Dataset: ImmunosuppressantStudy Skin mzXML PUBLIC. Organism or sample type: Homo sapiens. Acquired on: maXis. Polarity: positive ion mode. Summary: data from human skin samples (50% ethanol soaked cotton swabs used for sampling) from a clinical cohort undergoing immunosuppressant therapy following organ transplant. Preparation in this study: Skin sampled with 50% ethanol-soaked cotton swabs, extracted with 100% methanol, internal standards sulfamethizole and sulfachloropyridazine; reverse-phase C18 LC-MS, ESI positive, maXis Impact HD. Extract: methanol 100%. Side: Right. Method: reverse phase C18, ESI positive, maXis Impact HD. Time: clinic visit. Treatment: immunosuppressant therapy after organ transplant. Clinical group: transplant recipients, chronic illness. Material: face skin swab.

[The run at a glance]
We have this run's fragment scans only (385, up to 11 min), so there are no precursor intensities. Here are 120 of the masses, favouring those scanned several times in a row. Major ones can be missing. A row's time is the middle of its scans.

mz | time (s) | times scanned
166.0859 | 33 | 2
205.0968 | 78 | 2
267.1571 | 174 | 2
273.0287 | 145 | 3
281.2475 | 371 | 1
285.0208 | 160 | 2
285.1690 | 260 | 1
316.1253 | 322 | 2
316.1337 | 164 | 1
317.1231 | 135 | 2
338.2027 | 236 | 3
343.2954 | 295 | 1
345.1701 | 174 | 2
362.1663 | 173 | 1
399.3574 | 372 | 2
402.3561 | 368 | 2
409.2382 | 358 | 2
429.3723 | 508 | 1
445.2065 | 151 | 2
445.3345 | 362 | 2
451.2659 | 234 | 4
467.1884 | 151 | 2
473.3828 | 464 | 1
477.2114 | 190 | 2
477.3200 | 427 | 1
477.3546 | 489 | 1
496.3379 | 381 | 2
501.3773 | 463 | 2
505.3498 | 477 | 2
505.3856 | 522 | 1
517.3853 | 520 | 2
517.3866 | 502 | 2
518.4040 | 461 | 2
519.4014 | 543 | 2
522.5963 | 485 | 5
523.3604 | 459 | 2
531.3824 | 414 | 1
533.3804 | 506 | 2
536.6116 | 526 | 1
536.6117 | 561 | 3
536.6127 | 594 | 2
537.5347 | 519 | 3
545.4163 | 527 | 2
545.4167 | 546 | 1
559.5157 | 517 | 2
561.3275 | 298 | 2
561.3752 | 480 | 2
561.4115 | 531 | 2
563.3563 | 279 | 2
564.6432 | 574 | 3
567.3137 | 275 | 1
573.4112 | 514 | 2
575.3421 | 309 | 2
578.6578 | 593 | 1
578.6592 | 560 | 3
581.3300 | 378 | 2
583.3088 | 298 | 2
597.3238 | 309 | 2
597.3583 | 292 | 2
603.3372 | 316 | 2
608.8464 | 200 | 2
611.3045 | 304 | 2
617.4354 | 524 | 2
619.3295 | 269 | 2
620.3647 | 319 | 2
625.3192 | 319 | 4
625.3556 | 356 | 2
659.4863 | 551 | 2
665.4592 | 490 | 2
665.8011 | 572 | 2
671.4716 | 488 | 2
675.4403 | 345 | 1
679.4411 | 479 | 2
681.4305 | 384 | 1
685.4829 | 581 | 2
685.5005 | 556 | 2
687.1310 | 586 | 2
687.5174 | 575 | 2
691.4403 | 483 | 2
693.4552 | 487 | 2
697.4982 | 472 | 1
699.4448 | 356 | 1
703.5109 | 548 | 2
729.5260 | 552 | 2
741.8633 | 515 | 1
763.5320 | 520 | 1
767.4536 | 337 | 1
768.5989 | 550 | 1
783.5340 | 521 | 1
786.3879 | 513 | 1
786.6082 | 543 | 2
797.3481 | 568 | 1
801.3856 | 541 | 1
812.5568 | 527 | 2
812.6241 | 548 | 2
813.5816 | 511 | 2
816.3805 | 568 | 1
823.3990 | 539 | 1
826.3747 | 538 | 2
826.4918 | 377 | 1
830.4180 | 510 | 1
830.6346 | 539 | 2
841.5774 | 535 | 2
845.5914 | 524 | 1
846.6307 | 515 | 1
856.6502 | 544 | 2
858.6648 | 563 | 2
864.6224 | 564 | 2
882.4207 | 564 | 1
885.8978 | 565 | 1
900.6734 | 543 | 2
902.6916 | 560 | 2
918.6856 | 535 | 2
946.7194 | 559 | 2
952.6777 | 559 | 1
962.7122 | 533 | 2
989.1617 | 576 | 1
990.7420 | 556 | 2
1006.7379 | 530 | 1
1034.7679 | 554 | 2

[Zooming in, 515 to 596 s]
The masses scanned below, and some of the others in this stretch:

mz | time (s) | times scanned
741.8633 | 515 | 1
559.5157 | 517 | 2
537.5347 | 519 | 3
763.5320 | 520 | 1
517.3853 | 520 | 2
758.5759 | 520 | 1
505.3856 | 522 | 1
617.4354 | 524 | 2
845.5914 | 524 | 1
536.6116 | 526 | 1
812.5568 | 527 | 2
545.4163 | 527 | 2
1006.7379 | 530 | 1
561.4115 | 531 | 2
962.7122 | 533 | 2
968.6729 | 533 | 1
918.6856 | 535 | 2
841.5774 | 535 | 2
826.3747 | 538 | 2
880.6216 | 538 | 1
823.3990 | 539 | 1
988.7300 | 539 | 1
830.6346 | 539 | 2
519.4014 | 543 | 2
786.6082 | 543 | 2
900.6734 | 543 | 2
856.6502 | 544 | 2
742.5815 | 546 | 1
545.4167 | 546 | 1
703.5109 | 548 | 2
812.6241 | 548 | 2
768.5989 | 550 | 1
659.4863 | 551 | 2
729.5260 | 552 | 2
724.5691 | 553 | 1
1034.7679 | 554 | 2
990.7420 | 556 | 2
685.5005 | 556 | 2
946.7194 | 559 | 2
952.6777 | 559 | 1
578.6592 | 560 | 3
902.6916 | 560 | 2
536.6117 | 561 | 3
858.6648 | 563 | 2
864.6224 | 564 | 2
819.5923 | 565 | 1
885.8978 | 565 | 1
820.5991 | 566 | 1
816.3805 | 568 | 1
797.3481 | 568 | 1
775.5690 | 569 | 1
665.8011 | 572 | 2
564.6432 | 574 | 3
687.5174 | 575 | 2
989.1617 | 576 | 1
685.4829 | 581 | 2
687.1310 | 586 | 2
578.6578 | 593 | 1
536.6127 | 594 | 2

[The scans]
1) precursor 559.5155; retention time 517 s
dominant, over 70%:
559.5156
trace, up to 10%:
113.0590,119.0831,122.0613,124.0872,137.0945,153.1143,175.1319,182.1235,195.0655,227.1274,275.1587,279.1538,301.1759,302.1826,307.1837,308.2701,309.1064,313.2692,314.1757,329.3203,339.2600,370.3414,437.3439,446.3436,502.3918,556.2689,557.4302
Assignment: Composition C34H68N2NaO2+; not identified further. Another ion of the same compound would help confirm this.

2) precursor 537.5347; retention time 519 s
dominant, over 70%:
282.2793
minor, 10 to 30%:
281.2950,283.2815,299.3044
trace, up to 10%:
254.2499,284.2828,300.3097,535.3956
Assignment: Tentatively N-[2-(hexadecanoylamino)ethyl]hexadecanamide, CCCCCCCCCCCCCCCC(=O)NCCNC(=O)CCCCCCCCCCCCCCC or a related isomer (C34H68N2O2, [M+H]+). Class: Fatty Acyls.
Annotated peaks:
  299.3044 C18H39N2O+
  282.2793 C18H36NO+
  281.2950 C18H37N2+

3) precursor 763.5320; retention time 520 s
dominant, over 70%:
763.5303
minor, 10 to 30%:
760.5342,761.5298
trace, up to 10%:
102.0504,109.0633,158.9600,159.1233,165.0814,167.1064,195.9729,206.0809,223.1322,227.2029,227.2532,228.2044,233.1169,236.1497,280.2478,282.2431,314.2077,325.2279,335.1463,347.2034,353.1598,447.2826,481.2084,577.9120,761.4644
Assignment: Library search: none. No confident formula. Small ions: 159.1233 C6H15N4O+.

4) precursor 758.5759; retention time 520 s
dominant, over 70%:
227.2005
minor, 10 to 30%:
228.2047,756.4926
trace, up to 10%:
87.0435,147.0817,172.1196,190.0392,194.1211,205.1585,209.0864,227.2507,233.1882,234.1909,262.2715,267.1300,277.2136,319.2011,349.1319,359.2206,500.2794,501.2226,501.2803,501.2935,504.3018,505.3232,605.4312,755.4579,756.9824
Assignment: Tentative composition C42H80NO10+.
Annotated peaks:
  227.2005 C14H27O2+
  205.1585 C14H21O+

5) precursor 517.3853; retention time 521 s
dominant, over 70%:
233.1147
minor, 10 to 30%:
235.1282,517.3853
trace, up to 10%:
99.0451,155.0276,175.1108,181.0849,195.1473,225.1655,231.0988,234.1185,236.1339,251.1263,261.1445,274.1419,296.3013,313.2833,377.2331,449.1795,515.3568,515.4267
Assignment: Tentative composition C30H54NaO5+. Another ion of the same compound would help confirm this.
Annotated peaks:
  517.3853 C30H54NaO5+ precursor
  233.1147 C12H18NaO3+

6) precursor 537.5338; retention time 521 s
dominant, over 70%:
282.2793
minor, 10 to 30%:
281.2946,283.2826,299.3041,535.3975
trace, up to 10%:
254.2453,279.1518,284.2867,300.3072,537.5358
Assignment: Tentative composition C34H69N2O2+. This scan alone may not settle the call.
Annotated peaks:
  537.5358 C34H69N2O2+ precursor
  299.3041 C18H39N2O+
  282.2793 C18H36NO+
  281.2946 C18H37N2+
Chance of each structure for C34H68N2O2 [M+H]+:
  N-[2-(hexadecanoylamino)ethyl]hexadecanamide, CCCCCCCCCCCCCCCC(=O)NCCNC(=O)CCCCCCCCCCCCCCC: 0.25
  2-hexyl-N-[2-(2-hexyldecanoylamino)ethyl]decanamide, CCCCCCCCC(CCCCCC)C(=O)NCCNC(=O)C(CCCCCC)CCCCCCCC: 0.03
  other: 0.72

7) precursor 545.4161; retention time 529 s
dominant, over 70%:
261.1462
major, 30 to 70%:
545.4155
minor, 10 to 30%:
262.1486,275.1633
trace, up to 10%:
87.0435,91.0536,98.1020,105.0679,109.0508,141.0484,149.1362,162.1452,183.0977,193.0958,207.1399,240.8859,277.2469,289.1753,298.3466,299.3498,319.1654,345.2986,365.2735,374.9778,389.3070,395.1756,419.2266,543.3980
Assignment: Tentative composition C32H58NaO5+.
Annotated peaks:
  545.4155 C32H58NaO5+ precursor
  389.3070 C25H41O3+
  261.1462 C14H22NaO3+

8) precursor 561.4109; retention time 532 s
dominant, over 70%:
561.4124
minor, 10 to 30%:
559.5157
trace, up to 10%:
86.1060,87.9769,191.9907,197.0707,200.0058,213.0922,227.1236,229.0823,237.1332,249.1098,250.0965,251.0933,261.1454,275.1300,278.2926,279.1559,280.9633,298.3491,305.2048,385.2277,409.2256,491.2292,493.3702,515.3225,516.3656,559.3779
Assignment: Tentative composition C32H58NaO6+. Another ion of the same compound would help confirm this.

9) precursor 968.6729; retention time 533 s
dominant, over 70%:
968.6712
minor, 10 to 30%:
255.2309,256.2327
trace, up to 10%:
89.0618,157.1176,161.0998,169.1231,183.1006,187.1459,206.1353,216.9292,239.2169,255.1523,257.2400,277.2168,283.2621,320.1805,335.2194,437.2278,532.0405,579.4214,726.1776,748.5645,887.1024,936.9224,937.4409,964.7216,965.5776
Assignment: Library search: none. No confident formula. Small ions: 169.1231 C10H17O2+.

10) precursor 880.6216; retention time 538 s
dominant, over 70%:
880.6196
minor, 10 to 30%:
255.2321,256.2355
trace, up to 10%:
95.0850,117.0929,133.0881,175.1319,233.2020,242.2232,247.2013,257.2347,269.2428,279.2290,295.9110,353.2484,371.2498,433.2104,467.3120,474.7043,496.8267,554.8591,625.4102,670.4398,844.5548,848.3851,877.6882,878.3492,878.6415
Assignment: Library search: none. No confident formula. Small ions: 95.0850 C7H11+.

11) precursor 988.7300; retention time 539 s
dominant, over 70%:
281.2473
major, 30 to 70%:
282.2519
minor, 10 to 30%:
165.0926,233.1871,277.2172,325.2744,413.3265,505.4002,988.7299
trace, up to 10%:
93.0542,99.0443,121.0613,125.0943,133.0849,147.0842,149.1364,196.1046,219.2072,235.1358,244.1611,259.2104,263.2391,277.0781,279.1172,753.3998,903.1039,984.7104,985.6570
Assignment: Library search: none. No confident formula. Small ions: 93.0542 C3H9O3+.

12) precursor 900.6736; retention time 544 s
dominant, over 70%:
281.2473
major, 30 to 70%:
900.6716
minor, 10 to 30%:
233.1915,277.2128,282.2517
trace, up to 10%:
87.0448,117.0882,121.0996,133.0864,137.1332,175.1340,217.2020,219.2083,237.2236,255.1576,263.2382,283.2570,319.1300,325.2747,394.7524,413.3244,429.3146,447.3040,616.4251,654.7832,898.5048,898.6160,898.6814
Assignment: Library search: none. No confident formula. Small ions: 137.1332 C10H17+, 133.0864 C6H13O3+, 87.0448 C4H7O2+.

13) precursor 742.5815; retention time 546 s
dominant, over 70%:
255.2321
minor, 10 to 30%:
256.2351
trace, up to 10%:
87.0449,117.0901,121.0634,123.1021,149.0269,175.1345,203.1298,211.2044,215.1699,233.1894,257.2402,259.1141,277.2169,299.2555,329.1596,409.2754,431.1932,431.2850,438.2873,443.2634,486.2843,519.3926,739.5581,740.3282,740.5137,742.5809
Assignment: Tentative composition C42H80NO9+.
Annotated peaks:
  742.5809 C42H80NO9+ precursor
  277.2169 C18H29O2+
  255.2321 C16H31O2+
  233.1894 C16H25O+
  117.0901 C6H13O2+
Chance of each structure for C42H76O9 [M+NH4]+:
  CCCCCCCCCCCCCC(=O)OCCOCCOCCOCCOCCOCCOCCOc1ccc(CCCCCCCC)cc1 (in silico): 0.23
  other: 0.77

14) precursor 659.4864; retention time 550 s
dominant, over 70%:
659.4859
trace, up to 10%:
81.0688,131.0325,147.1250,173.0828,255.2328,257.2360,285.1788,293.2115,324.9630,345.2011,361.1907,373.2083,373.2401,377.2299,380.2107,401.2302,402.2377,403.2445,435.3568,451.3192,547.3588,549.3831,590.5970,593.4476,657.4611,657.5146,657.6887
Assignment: Tentative composition C40H67O7+. This scan alone may not settle the call.

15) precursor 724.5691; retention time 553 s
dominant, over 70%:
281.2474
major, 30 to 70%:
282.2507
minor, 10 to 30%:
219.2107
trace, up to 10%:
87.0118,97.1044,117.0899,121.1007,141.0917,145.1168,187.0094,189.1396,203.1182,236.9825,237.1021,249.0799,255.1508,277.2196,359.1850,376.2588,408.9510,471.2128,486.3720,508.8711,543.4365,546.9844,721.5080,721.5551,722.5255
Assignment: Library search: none. No confident formula. Small ions: 141.0917 C8H13O2+, 121.1007 C9H13+.

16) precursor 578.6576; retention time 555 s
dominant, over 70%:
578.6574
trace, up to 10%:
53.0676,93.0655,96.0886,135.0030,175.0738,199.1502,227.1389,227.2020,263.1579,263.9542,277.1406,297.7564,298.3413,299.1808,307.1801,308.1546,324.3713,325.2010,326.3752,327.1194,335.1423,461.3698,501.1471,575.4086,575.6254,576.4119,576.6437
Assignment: Tentative composition C40H84N+. This scan alone may not settle the call.

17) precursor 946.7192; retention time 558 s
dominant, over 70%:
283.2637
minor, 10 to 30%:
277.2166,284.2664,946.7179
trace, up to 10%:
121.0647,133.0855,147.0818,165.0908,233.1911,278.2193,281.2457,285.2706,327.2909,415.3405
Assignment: Tentatively CCCCCCCCCCCCCCCC(=O)OCCOCCOCCOCCOCCOCCOCCOCCOCCOCCOCCOc1ccc(CCCCCCCC)cc1 or a related isomer (C52H96O13, [M+NH4]+). Class: Benzene and substituted derivatives.
Annotated peaks:
  946.7179 C52H100NO13+ precursor
  283.2637 C18H35O2+
  277.2166 C18H29O2+
  233.1911 C16H25O+

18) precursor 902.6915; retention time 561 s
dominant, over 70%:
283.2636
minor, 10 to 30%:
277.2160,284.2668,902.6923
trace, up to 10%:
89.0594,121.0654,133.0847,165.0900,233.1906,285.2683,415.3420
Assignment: Tentatively CCCCCCCCCCCCCCCC(=O)OCCOCCOCCOCCOCCOCCOCCOCCOCCOCCOc1ccc(CCCCCCCC)cc1 or a related isomer (C50H92O12, [M+NH4]+).
Annotated peaks:
  902.6923 C50H96NO12+ precursor
  283.2636 C18H35O2+
  277.2160 C18H29O2+
  233.1906 C16H25O+

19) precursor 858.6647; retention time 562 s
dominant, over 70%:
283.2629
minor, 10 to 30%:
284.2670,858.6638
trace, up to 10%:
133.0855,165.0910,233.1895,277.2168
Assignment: C48H92NO11+; most likely C48H88O11 as [M+NH4]+. No structure assigned. Class: Benzene and substituted derivatives.
Annotated peaks:
  858.6638 C48H92NO11+ precursor
  283.2629 C18H35O2+
  277.2168 C18H29O2+
  233.1895 C16H25O+
Chance of each structure for C48H88O11 [M+NH4]+:
  CCCCCCCCCCCCCCCC(=O)OCCOCCOCCOCCOCCOCCOCCOCCOCCOc1ccc(CCCCCCCC)cc1: 0.43
  CCCCCCCCCCCCCCCC(=O)OCCOCCOCCOCCOCCOCCOCCOCCOCCOc1ccc(C(C)(C)CC(C)(C)C)cc1 (in silico): 0.03
  other: 0.54

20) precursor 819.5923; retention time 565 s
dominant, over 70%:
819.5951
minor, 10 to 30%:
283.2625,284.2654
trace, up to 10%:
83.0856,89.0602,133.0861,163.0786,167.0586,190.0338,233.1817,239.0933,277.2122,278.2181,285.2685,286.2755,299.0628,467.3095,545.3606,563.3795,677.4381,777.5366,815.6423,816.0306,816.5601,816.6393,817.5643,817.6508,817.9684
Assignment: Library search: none. No confident formula. Small ions: 89.0602 C4H9O2+, 83.0856 C6H11+.

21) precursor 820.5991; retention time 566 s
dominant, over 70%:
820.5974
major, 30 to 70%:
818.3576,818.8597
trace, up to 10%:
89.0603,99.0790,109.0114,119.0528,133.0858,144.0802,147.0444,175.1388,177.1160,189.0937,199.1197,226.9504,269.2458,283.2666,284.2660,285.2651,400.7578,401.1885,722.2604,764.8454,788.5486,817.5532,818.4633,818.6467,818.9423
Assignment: Tentative composition C40H86NO15+. This spectrum alone may not be enough to confirm it.

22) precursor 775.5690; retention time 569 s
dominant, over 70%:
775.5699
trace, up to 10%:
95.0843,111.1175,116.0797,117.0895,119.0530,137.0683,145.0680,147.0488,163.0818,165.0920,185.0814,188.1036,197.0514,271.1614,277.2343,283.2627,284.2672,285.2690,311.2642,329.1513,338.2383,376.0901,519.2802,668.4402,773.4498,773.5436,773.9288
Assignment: Tentative composition C44H80NaO9+. Another ion of the same compound would help confirm this.

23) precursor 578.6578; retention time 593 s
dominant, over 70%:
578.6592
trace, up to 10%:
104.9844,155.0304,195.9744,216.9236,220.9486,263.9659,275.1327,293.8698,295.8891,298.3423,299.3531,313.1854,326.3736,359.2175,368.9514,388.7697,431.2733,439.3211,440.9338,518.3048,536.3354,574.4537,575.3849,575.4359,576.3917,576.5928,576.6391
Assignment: Tentative composition C40H84N+. This scan alone may not settle the call.

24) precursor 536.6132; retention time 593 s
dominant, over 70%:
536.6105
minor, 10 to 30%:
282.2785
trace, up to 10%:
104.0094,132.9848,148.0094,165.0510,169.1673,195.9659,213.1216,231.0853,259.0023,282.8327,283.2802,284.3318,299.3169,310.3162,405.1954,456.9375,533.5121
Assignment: Composition C37H78N+; not identified further. This scan alone may not settle the call.

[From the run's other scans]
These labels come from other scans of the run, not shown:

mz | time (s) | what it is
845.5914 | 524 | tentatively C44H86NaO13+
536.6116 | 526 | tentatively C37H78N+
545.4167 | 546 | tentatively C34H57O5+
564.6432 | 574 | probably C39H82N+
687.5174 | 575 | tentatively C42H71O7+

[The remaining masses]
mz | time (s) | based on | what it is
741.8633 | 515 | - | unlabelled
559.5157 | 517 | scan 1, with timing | probably [M+Na]+ of the molecule that gives 537.5347 (tentatively N-[2-(hexadecanoylamino)ethyl]hexadecanamide or an isomer), usually a lab contaminant
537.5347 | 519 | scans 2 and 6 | tentatively N-[2-(hexadecanoylamino)ethyl]hexadecanamide or an isomer, C34H68N2O2 [M+H]+, usually a lab contaminant
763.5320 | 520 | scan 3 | unlabelled
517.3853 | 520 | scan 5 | tentatively C30H54NaO5+
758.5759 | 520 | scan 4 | tentatively C42H80NO10+
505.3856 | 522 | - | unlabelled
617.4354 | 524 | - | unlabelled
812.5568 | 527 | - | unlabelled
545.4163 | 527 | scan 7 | tentatively C32H58NaO5+
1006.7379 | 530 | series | likely an ethoxylated polymer, one of a series with steps of C2H4O
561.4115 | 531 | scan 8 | tentatively C32H58NaO6+
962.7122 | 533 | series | likely an ethoxylated polymer, one of a series with steps of C2H4O
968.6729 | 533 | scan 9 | unlabelled
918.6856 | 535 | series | likely an ethoxylated polymer, one of a series with steps of C2H4O
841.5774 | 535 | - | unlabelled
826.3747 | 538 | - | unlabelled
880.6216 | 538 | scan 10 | unlabelled
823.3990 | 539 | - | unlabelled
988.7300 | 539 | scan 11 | unlabelled
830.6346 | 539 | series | likely an ethoxylated polymer, one of a series with steps of C2H4O
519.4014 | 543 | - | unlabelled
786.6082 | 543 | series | likely an ethoxylated polymer, one of a series with steps of C2H4O
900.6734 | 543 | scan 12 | unlabelled
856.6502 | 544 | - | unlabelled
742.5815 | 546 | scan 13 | tentatively C42H80NO9+, in a PEG-type series, so probably a contaminant
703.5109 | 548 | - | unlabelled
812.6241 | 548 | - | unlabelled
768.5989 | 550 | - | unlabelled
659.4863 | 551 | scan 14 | tentatively C40H67O7+
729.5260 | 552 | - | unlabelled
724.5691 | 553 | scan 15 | unlabelled
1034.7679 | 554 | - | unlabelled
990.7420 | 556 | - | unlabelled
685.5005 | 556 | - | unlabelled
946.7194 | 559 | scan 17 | tentatively CCCCCCCCCCCCCCCC(=O)OCCOCCOCCOCCOCCOCCOCCOCCOCCOCCOCCOc1ccc(CCCCCCCC)cc1 or an isomer, C52H96O13 [M+NH4]+, usually a lab contaminant
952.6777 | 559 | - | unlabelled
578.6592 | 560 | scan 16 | tentatively C40H84N+
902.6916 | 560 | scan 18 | tentatively CCCCCCCCCCCCCCCC(=O)OCCOCCOCCOCCOCCOCCOCCOCCOCCOCCOc1ccc(CCCCCCCC)cc1 or an isomer, C50H92O12 [M+NH4]+, usually a lab contaminant
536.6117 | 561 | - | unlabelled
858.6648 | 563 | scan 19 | probably C48H88O11 [M+NH4]+
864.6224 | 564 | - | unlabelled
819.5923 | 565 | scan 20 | unlabelled
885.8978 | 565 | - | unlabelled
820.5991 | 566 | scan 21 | tentatively C40H86NO15+
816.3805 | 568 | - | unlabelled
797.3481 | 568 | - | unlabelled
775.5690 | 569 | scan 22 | tentatively C44H80NaO9+
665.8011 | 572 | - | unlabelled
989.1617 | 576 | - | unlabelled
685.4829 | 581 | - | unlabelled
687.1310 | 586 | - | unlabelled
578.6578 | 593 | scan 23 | tentatively C40H84N+
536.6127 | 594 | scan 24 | probably C37H78N+

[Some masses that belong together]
- At 519 s, 2 masses probably come from one molecule, tentatively N-[2-(hexadecanoylamino)ethyl]hexadecanamide or an isomer (C34H68N2O2), usually a lab contaminant: 537.5347 [M+H]+ and 559.5157 [M+Na]+.